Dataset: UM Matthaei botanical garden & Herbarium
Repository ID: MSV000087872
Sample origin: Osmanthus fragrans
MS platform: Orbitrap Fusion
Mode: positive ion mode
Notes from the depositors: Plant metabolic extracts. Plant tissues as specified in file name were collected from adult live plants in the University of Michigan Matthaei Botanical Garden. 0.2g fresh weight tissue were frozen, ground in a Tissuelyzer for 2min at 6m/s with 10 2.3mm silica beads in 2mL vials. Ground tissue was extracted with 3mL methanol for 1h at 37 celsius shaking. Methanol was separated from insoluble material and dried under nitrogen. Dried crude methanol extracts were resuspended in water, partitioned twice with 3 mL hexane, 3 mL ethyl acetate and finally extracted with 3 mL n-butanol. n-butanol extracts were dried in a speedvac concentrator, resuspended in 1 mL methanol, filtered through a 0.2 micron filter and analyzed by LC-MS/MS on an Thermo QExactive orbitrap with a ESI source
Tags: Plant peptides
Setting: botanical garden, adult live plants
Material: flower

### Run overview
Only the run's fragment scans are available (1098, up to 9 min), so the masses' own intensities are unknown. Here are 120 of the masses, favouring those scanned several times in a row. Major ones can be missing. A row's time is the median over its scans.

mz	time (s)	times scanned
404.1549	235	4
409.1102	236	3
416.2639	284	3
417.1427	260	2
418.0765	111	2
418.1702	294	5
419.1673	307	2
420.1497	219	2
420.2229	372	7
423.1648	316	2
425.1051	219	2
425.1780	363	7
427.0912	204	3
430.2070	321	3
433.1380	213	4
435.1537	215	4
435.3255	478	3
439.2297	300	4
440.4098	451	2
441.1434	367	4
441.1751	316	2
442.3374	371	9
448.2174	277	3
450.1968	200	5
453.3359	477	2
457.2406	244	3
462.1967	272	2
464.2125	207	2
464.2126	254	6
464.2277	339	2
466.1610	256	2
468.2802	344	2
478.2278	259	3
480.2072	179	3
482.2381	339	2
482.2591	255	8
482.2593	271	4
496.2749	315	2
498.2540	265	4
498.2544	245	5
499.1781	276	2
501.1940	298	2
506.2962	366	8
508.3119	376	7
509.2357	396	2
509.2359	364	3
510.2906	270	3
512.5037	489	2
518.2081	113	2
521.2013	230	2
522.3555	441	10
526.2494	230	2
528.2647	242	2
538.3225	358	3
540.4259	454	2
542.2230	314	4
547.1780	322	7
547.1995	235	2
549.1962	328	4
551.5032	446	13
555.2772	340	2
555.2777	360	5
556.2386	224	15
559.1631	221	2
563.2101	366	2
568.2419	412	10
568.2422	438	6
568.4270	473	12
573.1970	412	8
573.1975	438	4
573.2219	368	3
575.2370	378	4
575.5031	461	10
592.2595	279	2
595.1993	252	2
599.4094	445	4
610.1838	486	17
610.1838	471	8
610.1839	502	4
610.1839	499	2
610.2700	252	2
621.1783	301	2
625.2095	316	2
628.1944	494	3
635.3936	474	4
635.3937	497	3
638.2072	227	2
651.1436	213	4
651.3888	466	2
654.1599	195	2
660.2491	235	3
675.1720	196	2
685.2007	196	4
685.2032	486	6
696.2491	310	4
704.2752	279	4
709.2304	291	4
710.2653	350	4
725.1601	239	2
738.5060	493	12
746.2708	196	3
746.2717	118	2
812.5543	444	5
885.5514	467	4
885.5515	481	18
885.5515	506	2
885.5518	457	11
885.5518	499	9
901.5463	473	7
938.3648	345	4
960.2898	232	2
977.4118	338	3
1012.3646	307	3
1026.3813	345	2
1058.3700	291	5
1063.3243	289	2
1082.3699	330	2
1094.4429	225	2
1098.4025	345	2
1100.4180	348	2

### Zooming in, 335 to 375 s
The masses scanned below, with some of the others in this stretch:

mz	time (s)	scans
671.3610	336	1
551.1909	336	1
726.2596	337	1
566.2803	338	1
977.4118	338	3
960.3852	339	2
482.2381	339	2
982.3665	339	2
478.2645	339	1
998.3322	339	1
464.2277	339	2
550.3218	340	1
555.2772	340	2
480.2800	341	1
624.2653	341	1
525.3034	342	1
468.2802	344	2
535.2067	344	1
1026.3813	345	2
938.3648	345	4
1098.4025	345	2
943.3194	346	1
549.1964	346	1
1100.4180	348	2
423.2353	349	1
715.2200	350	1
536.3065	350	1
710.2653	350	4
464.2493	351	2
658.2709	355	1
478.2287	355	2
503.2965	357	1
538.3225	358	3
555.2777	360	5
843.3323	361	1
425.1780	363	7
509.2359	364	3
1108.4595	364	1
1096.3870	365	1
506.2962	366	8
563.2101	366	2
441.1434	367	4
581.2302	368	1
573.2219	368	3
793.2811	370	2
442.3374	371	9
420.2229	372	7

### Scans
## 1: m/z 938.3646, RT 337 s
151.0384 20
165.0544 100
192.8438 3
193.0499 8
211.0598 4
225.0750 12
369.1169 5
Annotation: C44H60NO21+; most likely C44H56O21 as [M+NH4]+. No structure assigned. Estimated probability 0.97. Likely class: Saccharolipids.
Fragment ions:
m/z 151.0384 C8H7O3+
m/z 165.0544 C9H9O3+
m/z 193.0499 C10H9O4+
m/z 225.0750 C11H13O5+
m/z 369.1169 C17H21O9+
Candidates for C44H56O21 [M+NH4]+, with the chance of each:
CC=C1C(OC2OC(CO)C(O)C(O)C2O)OC=C(C(=O)OC)C1CC(=O)OCC1OC(Oc2ccc(C3OCC4C(c5ccc(OC)c(OC)c5)OCC34)cc2OC)C(O)C(O)C1O (in silico) (22%)
other (78%)

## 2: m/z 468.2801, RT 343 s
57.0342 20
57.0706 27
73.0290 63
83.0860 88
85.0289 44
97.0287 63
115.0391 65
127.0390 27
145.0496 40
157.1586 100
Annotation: [M+NH4]+ of C21H38O10; a weak lead is CC(C)=CCCC(C)CCOC1OC(COC2OCC(O)C(O)C2O)C(O)C(O)C1O or something close to it. Estimated probability 0.51.
Fragment ions:
m/z 57.0342 C3H5O+
m/z 57.0706 C4H9+
m/z 73.0290 C3H5O2+
m/z 83.0860 C6H11+
m/z 85.0289 C4H5O2+
m/z 97.0287 C5H5O2+
m/z 115.0391 C5H7O3+
m/z 127.0390 C6H7O3+
m/z 145.0496 C6H9O4+
m/z 157.1586 C10H21O+
Candidates for C21H38O10 [M+NH4]+, with the chance of each:
CC(C)=CCCC(C)CCOC1OC(COC2OCC(O)C(O)C2O)C(O)C(O)C1O (18%)
other (82%)

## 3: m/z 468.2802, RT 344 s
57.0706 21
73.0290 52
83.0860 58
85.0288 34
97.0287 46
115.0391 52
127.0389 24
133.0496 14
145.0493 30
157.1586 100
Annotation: [M+NH4]+ of C21H38O10; a weak lead is CC(C)=CCCC(C)CCOC1OC(COC2OCC(O)C(O)C2O)C(O)C(O)C1O or something close to it. Estimated probability 0.51.
Fragment ions:
m/z 57.0706 C4H9+
m/z 73.0290 C3H5O2+
m/z 83.0860 C6H11+
m/z 85.0288 C4H5O2+
m/z 97.0287 C5H5O2+
m/z 115.0391 C5H7O3+
m/z 127.0389 C6H7O3+
m/z 133.0496 C5H9O4+
m/z 145.0493 C6H9O4+
m/z 157.1586 C10H21O+
Candidates for C21H38O10 [M+NH4]+, with the chance of each:
CC(C)=CCCC(C)CCOC1OC(COC2OCC(O)C(O)C2O)C(O)C(O)C1O (18%)
other (82%)

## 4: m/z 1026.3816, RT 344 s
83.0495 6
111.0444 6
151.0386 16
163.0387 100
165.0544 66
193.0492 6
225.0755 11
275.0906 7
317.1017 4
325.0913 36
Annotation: Small ions: 111.0444 C6H7O2+, 83.0495 C5H7O+.

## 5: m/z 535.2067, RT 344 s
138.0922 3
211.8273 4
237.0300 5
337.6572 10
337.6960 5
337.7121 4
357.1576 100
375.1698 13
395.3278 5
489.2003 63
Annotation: Formula candidates: C29H31N2O8+ 0.67. The first would be C29H30N2O8 as [M+H]+. Assuming C29H31N2O8+: fragment formulas: 489.2003 C28H29N2O6+, 375.1698 C23H23N2O3+. Mass differences fit CH2O2 to 489.2003.

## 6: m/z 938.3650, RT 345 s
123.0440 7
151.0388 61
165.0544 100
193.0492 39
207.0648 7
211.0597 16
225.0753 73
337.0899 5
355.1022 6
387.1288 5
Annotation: C44H60NO21+; most likely C44H56O21 as [M+NH4]+. No structure assigned. Estimated probability 0.96. Likely class: Saccharolipids.
Fragment ions:
m/z 123.0440 C7H7O2+
m/z 151.0388 C8H7O3+
m/z 165.0544 C9H9O3+
m/z 193.0492 C10H9O4+
m/z 207.0648 C11H11O4+
m/z 211.0597 C10H11O5+
m/z 225.0753 C11H13O5+
m/z 355.1022 C16H19O9+
m/z 387.1288 C17H23O10+
Candidates for C44H56O21 [M+NH4]+, with the chance of each:
CC=C1C(OC2OC(CO)C(O)C(O)C2O)OC=C(C(=O)OC)C1CC(=O)OCC1OC(Oc2ccc(C3OCC4C(c5ccc(OC)c(OC)c5)OCC34)cc2OC)C(O)C(O)C1O (in silico) (22%)
other (78%)

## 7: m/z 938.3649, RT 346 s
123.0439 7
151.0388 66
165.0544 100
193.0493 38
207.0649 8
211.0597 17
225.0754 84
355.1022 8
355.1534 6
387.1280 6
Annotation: C44H60NO21+; most likely C44H56O21 as [M+NH4]+. No structure assigned. Estimated probability 0.95. Likely class: Saccharolipids.
Fragment ions:
m/z 123.0439 C7H7O2+
m/z 151.0388 C8H7O3+
m/z 165.0544 C9H9O3+
m/z 193.0493 C10H9O4+
m/z 207.0649 C11H11O4+
m/z 211.0597 C10H11O5+
m/z 225.0754 C11H13O5+
m/z 355.1022 C16H19O9+
m/z 355.1534 C21H23O5+
m/z 387.1280 C17H23O10+
Candidates for C44H56O21 [M+NH4]+, with the chance of each:
CC=C1C(OC2OC(CO)C(O)C(O)C2O)OC=C(C(=O)OC)C1CC(=O)OCC1OC(Oc2ccc(C3OCC4C(c5ccc(OC)c(OC)c5)OCC34)cc2OC)C(O)C(O)C1O (in silico) (22%)
other (78%)

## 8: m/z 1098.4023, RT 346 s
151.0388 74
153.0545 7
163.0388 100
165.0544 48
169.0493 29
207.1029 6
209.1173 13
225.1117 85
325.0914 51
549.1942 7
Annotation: Small ions: 169.0493 C8H9O4+, 153.0545 C8H9O3+.

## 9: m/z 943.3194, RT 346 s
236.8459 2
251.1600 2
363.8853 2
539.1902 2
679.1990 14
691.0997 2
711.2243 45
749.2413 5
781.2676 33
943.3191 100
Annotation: Elutes with scan 1, and together they fit one molecule, C44H56O21, as [M+NH4]+ there and [M+Na]+ here. The ion is then C44H56NaO21+.
Fragment ions:
m/z 539.1902 C29H31O10+
m/z 679.1990 C33H36NaO14+
m/z 711.2243 C34H40NaO15+
m/z 749.2413 C37H42NaO15+
m/z 781.2676 C38H46NaO16+
m/z 943.3191 C44H56NaO21+ precursor

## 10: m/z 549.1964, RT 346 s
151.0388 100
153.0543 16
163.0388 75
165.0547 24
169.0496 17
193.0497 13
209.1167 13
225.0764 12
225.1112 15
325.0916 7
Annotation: The ion is C27H33O12+. Estimated probability 1.00.
Fragment ions:
m/z 151.0388 C8H7O3+
m/z 153.0543 C8H9O3+
m/z 163.0388 C9H7O3+
m/z 165.0547 C9H9O3+
m/z 169.0496 C8H9O4+
m/z 193.0497 C10H9O4+
m/z 209.1167 C12H17O3+
m/z 225.0764 C11H13O5+
m/z 225.1112 C12H17O4+
m/z 325.0916 C15H17O8+

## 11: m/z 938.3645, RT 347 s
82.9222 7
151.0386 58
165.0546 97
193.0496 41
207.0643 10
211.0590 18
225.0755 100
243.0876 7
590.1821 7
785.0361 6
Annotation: C44H60NO21+; most likely C44H56O21 as [M+NH4]+. No structure assigned. Estimated probability 0.95. Likely class: Saccharolipids.
Fragment ions:
m/z 151.0386 C8H7O3+
m/z 165.0546 C9H9O3+
m/z 193.0496 C10H9O4+
m/z 207.0643 C11H11O4+
m/z 211.0590 C10H11O5+
m/z 225.0755 C11H13O5+
Candidates for C44H56O21 [M+NH4]+, with the chance of each:
CC=C1C(OC2OC(CO)C(O)C(O)C2O)OC=C(C(=O)OC)C1CC(=O)OCC1OC(Oc2ccc(C3OCC4C(c5ccc(OC)c(OC)c5)OCC34)cc2OC)C(O)C(O)C1O (in silico) (22%)
other (78%)

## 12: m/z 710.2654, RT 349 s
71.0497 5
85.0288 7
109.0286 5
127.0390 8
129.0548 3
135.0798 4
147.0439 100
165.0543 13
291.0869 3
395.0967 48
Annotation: C33H44NO16+; most likely C33H40O16 as [M+NH4]+. No structure assigned. Estimated probability 0.99.
Fragment ions:
m/z 71.0497 C4H7O+
m/z 85.0288 C4H5O2+
m/z 109.0286 C6H5O2+
m/z 127.0390 C6H7O3+
m/z 147.0439 C9H7O2+
m/z 165.0543 C9H9O3+
m/z 395.0967 C18H19O10+

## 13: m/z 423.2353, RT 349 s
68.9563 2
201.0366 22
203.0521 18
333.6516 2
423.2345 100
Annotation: C21H36NaO7+; most likely C21H36O7 as [M+Na]+. No structure assigned. Estimated probability 0.78.
Fragment ions:
m/z 201.0366 C6H10NaO6+
m/z 203.0521 C6H12NaO6+
m/z 423.2345 C21H36NaO7+ precursor
Candidates for C21H36O7 [M+Na]+, with the chance of each:
C=CC(C)(CCC=C(C)C(O)CC=C(C)C)OC1OC(CO)C(O)C(O)C1O (35%)
C=CC(C)(CCC=C(C)CC(=O)CC(C)C)OC1OC(CO)C(O)C(O)C1O (7%)
other (58%)

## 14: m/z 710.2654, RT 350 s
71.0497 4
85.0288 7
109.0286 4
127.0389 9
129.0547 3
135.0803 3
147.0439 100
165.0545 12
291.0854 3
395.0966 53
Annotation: C33H44NO16+; most likely C33H40O16 as [M+NH4]+. No structure assigned. Estimated probability 0.99.
Fragment ions:
m/z 85.0288 C4H5O2+
m/z 109.0286 C6H5O2+
m/z 127.0389 C6H7O3+
m/z 147.0439 C9H7O2+
m/z 165.0545 C9H9O3+
m/z 395.0966 C18H19O10+

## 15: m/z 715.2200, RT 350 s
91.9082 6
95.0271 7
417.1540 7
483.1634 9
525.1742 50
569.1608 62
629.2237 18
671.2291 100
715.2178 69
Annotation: Comes out with scan 12, and the two masses fit one molecule, C33H40O16, as [M+NH4]+ there and [M+Na]+ here. So this ion is probably C33H40NaO16+.
Fragment ions:
m/z 417.1540 C22H25O8+
m/z 569.1608 C27H30NaO12+
m/z 629.2237 C32H37O13+ (loss of CH3NaO3)
m/z 671.2291 C32H40NaO14+ (loss of CO2)
m/z 715.2178 C33H40NaO16+ precursor

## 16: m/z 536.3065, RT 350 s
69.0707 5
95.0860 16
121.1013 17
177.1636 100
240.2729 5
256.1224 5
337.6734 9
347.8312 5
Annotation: C25H46NO11+; most likely C25H42O11 as [M+NH4]+. No structure assigned. Estimated probability 0.74.
Fragment ions:
m/z 69.0707 C5H9+
m/z 95.0860 C7H11+
m/z 121.1013 C9H13+
m/z 177.1636 C13H21+

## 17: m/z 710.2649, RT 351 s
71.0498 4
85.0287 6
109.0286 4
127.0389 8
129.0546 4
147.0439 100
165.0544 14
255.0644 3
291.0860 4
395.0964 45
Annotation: C33H44NO16+; most likely C33H40O16 as [M+NH4]+. No structure assigned. Estimated probability 0.99. Likely class: Cinnamic acids and derivatives.
Fragment ions:
m/z 71.0498 C4H7O+
m/z 85.0287 C4H5O2+
m/z 109.0286 C6H5O2+
m/z 127.0389 C6H7O3+
m/z 147.0439 C9H7O2+
m/z 165.0544 C9H9O3+
m/z 395.0964 C18H19O10+

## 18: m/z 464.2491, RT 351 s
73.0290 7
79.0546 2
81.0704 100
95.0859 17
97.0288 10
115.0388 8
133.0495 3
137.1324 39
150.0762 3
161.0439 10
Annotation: C21H38NO10+; most likely C21H34O10 as [M+NH4]+. No structure assigned. Estimated probability 0.99.
Fragment ions:
m/z 73.0290 C3H5O2+
m/z 81.0704 C6H9+
m/z 95.0859 C7H11+
m/z 97.0288 C5H5O2+
m/z 115.0388 C5H7O3+
m/z 137.1324 C10H17+
m/z 161.0439 C6H9O5+

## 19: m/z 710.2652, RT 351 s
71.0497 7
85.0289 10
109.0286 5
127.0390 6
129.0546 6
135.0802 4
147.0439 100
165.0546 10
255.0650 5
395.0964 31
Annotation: C33H44NO16+; most likely C33H40O16 as [M+NH4]+. No structure assigned. Estimated probability 0.99. Likely class: Cinnamic acids and derivatives.
Fragment ions:
m/z 71.0497 C4H7O+
m/z 85.0289 C4H5O2+
m/z 109.0286 C6H5O2+
m/z 127.0390 C6H7O3+
m/z 129.0546 C6H9O3+
m/z 135.0802 C9H11O+
m/z 147.0439 C9H7O2+
m/z 165.0546 C9H9O3+
m/z 255.0650 C15H11O4+
m/z 395.0964 C18H19O10+

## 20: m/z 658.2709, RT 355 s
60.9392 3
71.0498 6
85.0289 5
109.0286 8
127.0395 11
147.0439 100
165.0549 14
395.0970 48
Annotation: Formula candidates: C30H44NO15+ 0.50. The first would be C30H40O15 as [M+NH4]+. Assuming C30H44NO15+: assigned ions: 395.0970 C18H19O10+, 165.0549 C9H9O3+, 147.0439 C9H7O2+, 127.0395 C6H7O3+, 109.0286 C6H5O2+, 85.0289 C4H5O2+, 71.0498 C4H7O+.

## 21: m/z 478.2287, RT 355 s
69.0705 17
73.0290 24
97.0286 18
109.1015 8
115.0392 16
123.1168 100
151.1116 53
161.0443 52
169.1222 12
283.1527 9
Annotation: C21H36NO11+; most likely C21H32O11 as [M+NH4]+. No structure assigned. Estimated probability 0.96.
Fragment ions:
m/z 69.0705 C5H9+
m/z 73.0290 C3H5O2+
m/z 97.0286 C5H5O2+
m/z 109.1015 C8H13+
m/z 115.0392 C5H7O3+
m/z 123.1168 C9H15+
m/z 151.1116 C10H15O+
m/z 161.0443 C6H9O5+
m/z 169.1222 C10H17O2+

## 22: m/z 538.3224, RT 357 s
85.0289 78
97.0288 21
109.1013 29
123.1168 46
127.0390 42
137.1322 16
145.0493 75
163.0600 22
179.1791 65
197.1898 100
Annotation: C25H48NO11+; most likely C25H44O11 as [M+NH4]+. No structure assigned. Estimated probability 0.99.
Fragment ions:
m/z 85.0289 C4H5O2+
m/z 97.0288 C5H5O2+
m/z 109.1013 C8H13+
m/z 123.1168 C9H15+
m/z 127.0390 C6H7O3+
m/z 137.1322 C10H17+
m/z 145.0493 C6H9O4+
m/z 163.0600 C6H11O5+
m/z 179.1791 C13H23+
m/z 197.1898 C13H25O+

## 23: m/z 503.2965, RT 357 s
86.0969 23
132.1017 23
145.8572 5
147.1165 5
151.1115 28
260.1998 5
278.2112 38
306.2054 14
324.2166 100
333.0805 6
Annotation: Ion formula probably C24H43N2O9+. Estimated probability 0.74.
Fragment ions:
m/z 86.0969 C5H12N+
m/z 132.1017 C6H14NO2+
m/z 147.1165 C11H15+
m/z 151.1115 C10H15O+
m/z 260.1998 C17H26NO+
m/z 278.2112 C17H28NO2+
m/z 306.2054 C18H28NO3+
m/z 324.2166 C18H30NO4+

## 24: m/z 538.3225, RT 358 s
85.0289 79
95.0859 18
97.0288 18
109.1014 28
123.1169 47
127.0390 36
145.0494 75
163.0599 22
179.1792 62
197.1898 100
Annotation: C25H48NO11+; most likely C25H44O11 as [M+NH4]+. No structure assigned. Estimated probability 0.99. Likely class: Fatty Acyls.
Fragment ions:
m/z 85.0289 C4H5O2+
m/z 95.0859 C7H11+
m/z 97.0288 C5H5O2+
m/z 109.1014 C8H13+
m/z 123.1169 C9H15+
m/z 127.0390 C6H7O3+
m/z 145.0494 C6H9O4+
m/z 163.0599 C6H11O5+
m/z 179.1792 C13H23+
m/z 197.1898 C13H25O+

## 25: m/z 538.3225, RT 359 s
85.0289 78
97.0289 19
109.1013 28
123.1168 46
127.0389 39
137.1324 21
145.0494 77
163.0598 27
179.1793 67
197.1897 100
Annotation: C25H48NO11+; most likely C25H44O11 as [M+NH4]+. No structure assigned. Estimated probability 0.99. Likely class: Fatty Acyls.
Fragment ions:
m/z 85.0289 C4H5O2+
m/z 97.0289 C5H5O2+
m/z 109.1013 C8H13+
m/z 123.1168 C9H15+
m/z 127.0389 C6H7O3+
m/z 137.1324 C10H17+
m/z 145.0494 C6H9O4+
m/z 163.0598 C6H11O5+
m/z 179.1793 C13H23+
m/z 197.1897 C13H25O+

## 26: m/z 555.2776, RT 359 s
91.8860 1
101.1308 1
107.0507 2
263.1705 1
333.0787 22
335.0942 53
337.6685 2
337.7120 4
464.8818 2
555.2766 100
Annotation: Ion formula probably C26H44NaO11+. Estimated probability 0.85.
Fragment ions:
m/z 333.0787 C11H18NaO10+
m/z 335.0942 C11H20NaO10+
m/z 555.2766 C26H44NaO11+ precursor

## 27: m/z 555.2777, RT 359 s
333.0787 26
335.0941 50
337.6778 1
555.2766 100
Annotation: The ion is C26H44NaO11+. Estimated probability 0.96. Likely class: Prenol lipids.
Fragment ions:
m/z 333.0787 C11H18NaO10+
m/z 335.0941 C11H20NaO10+
m/z 555.2766 C26H44NaO11+ precursor

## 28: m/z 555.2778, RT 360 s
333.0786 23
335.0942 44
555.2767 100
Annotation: The ion is C26H44NaO11+. Estimated probability 0.93.
Fragment ions:
m/z 333.0786 C11H18NaO10+
m/z 335.0942 C11H20NaO10+
m/z 555.2767 C26H44NaO11+ precursor

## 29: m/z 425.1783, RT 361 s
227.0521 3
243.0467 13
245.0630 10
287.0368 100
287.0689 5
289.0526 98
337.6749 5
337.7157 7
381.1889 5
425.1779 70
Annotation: C19H30NaO9+; most likely C19H30O9 as [M+Na]+. No structure assigned. Estimated probability 0.97.
Fragment ions:
m/z 243.0467 C8H12NaO7+
m/z 245.0630 C8H14NaO7+
m/z 287.0368 C9H12NaO9+
m/z 289.0526 C9H14NaO9+
m/z 381.1889 C18H30NaO7+ (loss of CO2)
m/z 425.1779 C19H30NaO9+ precursor
Candidates for C19H30O9 [M+Na]+, with the chance of each:
C=CC(C)(CCC=C(C)C)OC1OC(COC(=O)CC(=O)O)C(O)C(O)C1O (49%)
CC(C)=CCCC(C)=CCOC1OC(COC(=O)CC(=O)O)C(O)C(O)C1O (18%)
other (33%)

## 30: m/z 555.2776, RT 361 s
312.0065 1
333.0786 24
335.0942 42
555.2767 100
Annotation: C26H44NaO11+; most likely C26H44O11 as [M+Na]+. No structure assigned. Estimated probability 0.71. Likely class: Prenol lipids.
Fragment ions:
m/z 333.0786 C11H18NaO10+
m/z 335.0942 C11H20NaO10+
m/z 555.2767 C26H44NaO11+ precursor

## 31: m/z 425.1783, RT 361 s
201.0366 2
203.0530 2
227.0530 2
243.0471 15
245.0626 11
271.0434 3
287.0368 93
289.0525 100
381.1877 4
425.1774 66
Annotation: C19H30NaO9+; most likely C19H30O9 as [M+Na]+. No structure assigned. Estimated probability 0.98.
Fragment ions:
m/z 243.0471 C8H12NaO7+
m/z 245.0626 C8H14NaO7+
m/z 287.0368 C9H12NaO9+
m/z 289.0525 C9H14NaO9+
m/z 381.1877 C18H30NaO7+ (loss of CO2)
m/z 425.1774 C19H30NaO9+ precursor
Candidates for C19H30O9 [M+Na]+, with the chance of each:
C=CC(C)(CCC=C(C)C)OC1OC(COC(=O)CC(=O)O)C(O)C(O)C1O (49%)
CC(C)=CCCC(C)=CCOC1OC(COC(=O)CC(=O)O)C(O)C(O)C1O (18%)
other (33%)

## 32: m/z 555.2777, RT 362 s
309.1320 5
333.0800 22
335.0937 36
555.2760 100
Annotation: Ion formula probably C26H44NaO11+. Estimated probability 0.88.
Fragment ions:
m/z 333.0800 C11H18NaO10+
m/z 335.0937 C11H20NaO10+
m/z 555.2760 C26H44NaO11+ precursor

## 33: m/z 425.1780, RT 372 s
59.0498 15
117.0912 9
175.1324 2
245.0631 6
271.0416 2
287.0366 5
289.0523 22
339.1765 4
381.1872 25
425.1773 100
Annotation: [M+Na]+ of C19H30O9; a weak lead is C=CC(C)(CCC=C(C)C)OC1OC(COC(=O)CC(=O)O)C(O)C(O)C1O or something close to it. Estimated probability 0.51.
Fragment ions:
m/z 59.0498 C3H7O+
m/z 117.0912 C6H13O2+
m/z 175.1324 C9H19O3+
m/z 245.0631 C8H14NaO7+
m/z 271.0416 C9H12NaO8+
m/z 287.0366 C9H12NaO9+
m/z 289.0523 C9H14NaO9+
m/z 381.1872 C18H30NaO7+ (loss of CO2)
m/z 425.1773 C19H30NaO9+ precursor
Candidates for C19H30O9 [M+Na]+, with the chance of each:
C=CC(C)(CCC=C(C)C)OC1OC(COC(=O)CC(=O)O)C(O)C(O)C1O (40%)
CC(C)=CCCC(C)=CCOC1OC(COC(=O)CC(=O)O)C(O)C(O)C1O (19%)
other (41%)

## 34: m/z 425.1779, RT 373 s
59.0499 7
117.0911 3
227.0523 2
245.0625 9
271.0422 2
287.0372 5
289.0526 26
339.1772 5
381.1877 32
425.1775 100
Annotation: [M+Na]+ of C19H30O9; a weak lead is C=CC(C)(CCC=C(C)C)OC1OC(COC(=O)CC(=O)O)C(O)C(O)C1O or something close to it. Estimated probability 0.51.
Fragment ions:
m/z 59.0499 C3H7O+
m/z 117.0911 C6H13O2+
m/z 227.0523 C8H12NaO6+
m/z 245.0625 C8H14NaO7+
m/z 271.0422 C9H12NaO8+
m/z 287.0372 C9H12NaO9+
m/z 289.0526 C9H14NaO9+
m/z 339.1772 C16H28NaO6+ (loss of C3H2O3)
m/z 381.1877 C18H30NaO7+ (loss of CO2)
m/z 425.1775 C19H30NaO9+ precursor
Candidates for C19H30O9 [M+Na]+, with the chance of each:
C=CC(C)(CCC=C(C)C)OC1OC(COC(=O)CC(=O)O)C(O)C(O)C1O (40%)
CC(C)=CCCC(C)=CCOC1OC(COC(=O)CC(=O)O)C(O)C(O)C1O (19%)
other (41%)

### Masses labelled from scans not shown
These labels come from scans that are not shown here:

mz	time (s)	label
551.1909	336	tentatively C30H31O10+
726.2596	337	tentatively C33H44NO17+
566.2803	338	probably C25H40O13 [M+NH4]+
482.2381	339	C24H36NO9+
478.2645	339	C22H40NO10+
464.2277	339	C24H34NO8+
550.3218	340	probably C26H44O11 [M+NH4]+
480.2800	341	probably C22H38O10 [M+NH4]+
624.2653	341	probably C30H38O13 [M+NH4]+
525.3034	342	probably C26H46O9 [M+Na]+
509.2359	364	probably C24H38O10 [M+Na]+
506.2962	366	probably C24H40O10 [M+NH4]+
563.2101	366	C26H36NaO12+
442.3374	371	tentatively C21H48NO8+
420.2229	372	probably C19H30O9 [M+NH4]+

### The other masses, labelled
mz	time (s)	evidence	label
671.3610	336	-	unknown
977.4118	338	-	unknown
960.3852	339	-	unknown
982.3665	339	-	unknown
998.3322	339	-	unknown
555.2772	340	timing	probably [M+Na]+ of the molecule that gives 550.3218 (C26H44O11)
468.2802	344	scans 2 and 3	tentatively CC(C)=CCCC(C)CCOC1OC(COC2OCC(O)C(O)C2O)C(O)C(O)C1O or an isomer, C21H38O10 [M+NH4]+
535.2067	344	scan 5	unknown
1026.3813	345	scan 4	unknown
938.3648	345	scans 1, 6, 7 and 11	probably C44H56O21 [M+NH4]+
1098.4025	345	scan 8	unknown
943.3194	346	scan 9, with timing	probably [M+Na]+ of the molecule that gives 938.3648 (C44H56O21)
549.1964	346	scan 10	C27H33O12+
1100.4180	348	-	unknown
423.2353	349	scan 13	probably C21H36O7 [M+Na]+
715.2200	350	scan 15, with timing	probably [M+Na]+ of the molecule that gives 710.2653 (C33H40O16)
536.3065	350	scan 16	probably C25H42O11 [M+NH4]+
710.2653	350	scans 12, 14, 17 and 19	probably C33H40O16 [M+NH4]+
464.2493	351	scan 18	probably C21H34O10 [M+NH4]+
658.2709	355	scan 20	unknown
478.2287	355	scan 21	probably C21H32O11 [M+NH4]+
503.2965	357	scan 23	tentatively C24H43N2O9+
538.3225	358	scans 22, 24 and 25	probably C25H44O11 [M+NH4]+
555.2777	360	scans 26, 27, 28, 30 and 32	probably C26H44O11 [M+Na]+
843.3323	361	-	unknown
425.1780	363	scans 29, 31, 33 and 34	tentatively C=CC(C)(CCC=C(C)C)OC1OC(COC(=O)CC(=O)O)C(O)C(O)C1O or an isomer, C19H30O9 [M+Na]+
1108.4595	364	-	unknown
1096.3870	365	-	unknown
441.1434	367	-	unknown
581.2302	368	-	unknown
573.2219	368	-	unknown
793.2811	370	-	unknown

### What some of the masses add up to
- At 340 s, 2 masses probably come from one molecule, C26H44O11: 550.3218 [M+NH4]+ and 555.2772 [M+Na]+.
- At 345 s, 2 masses probably come from one molecule, C44H56O21: 938.3648 [M+NH4]+ and 943.3194 [M+Na]+.
- At 350 s, 2 masses probably come from one molecule, C33H40O16: 710.2653 [M+NH4]+ and 715.2200 [M+Na]+.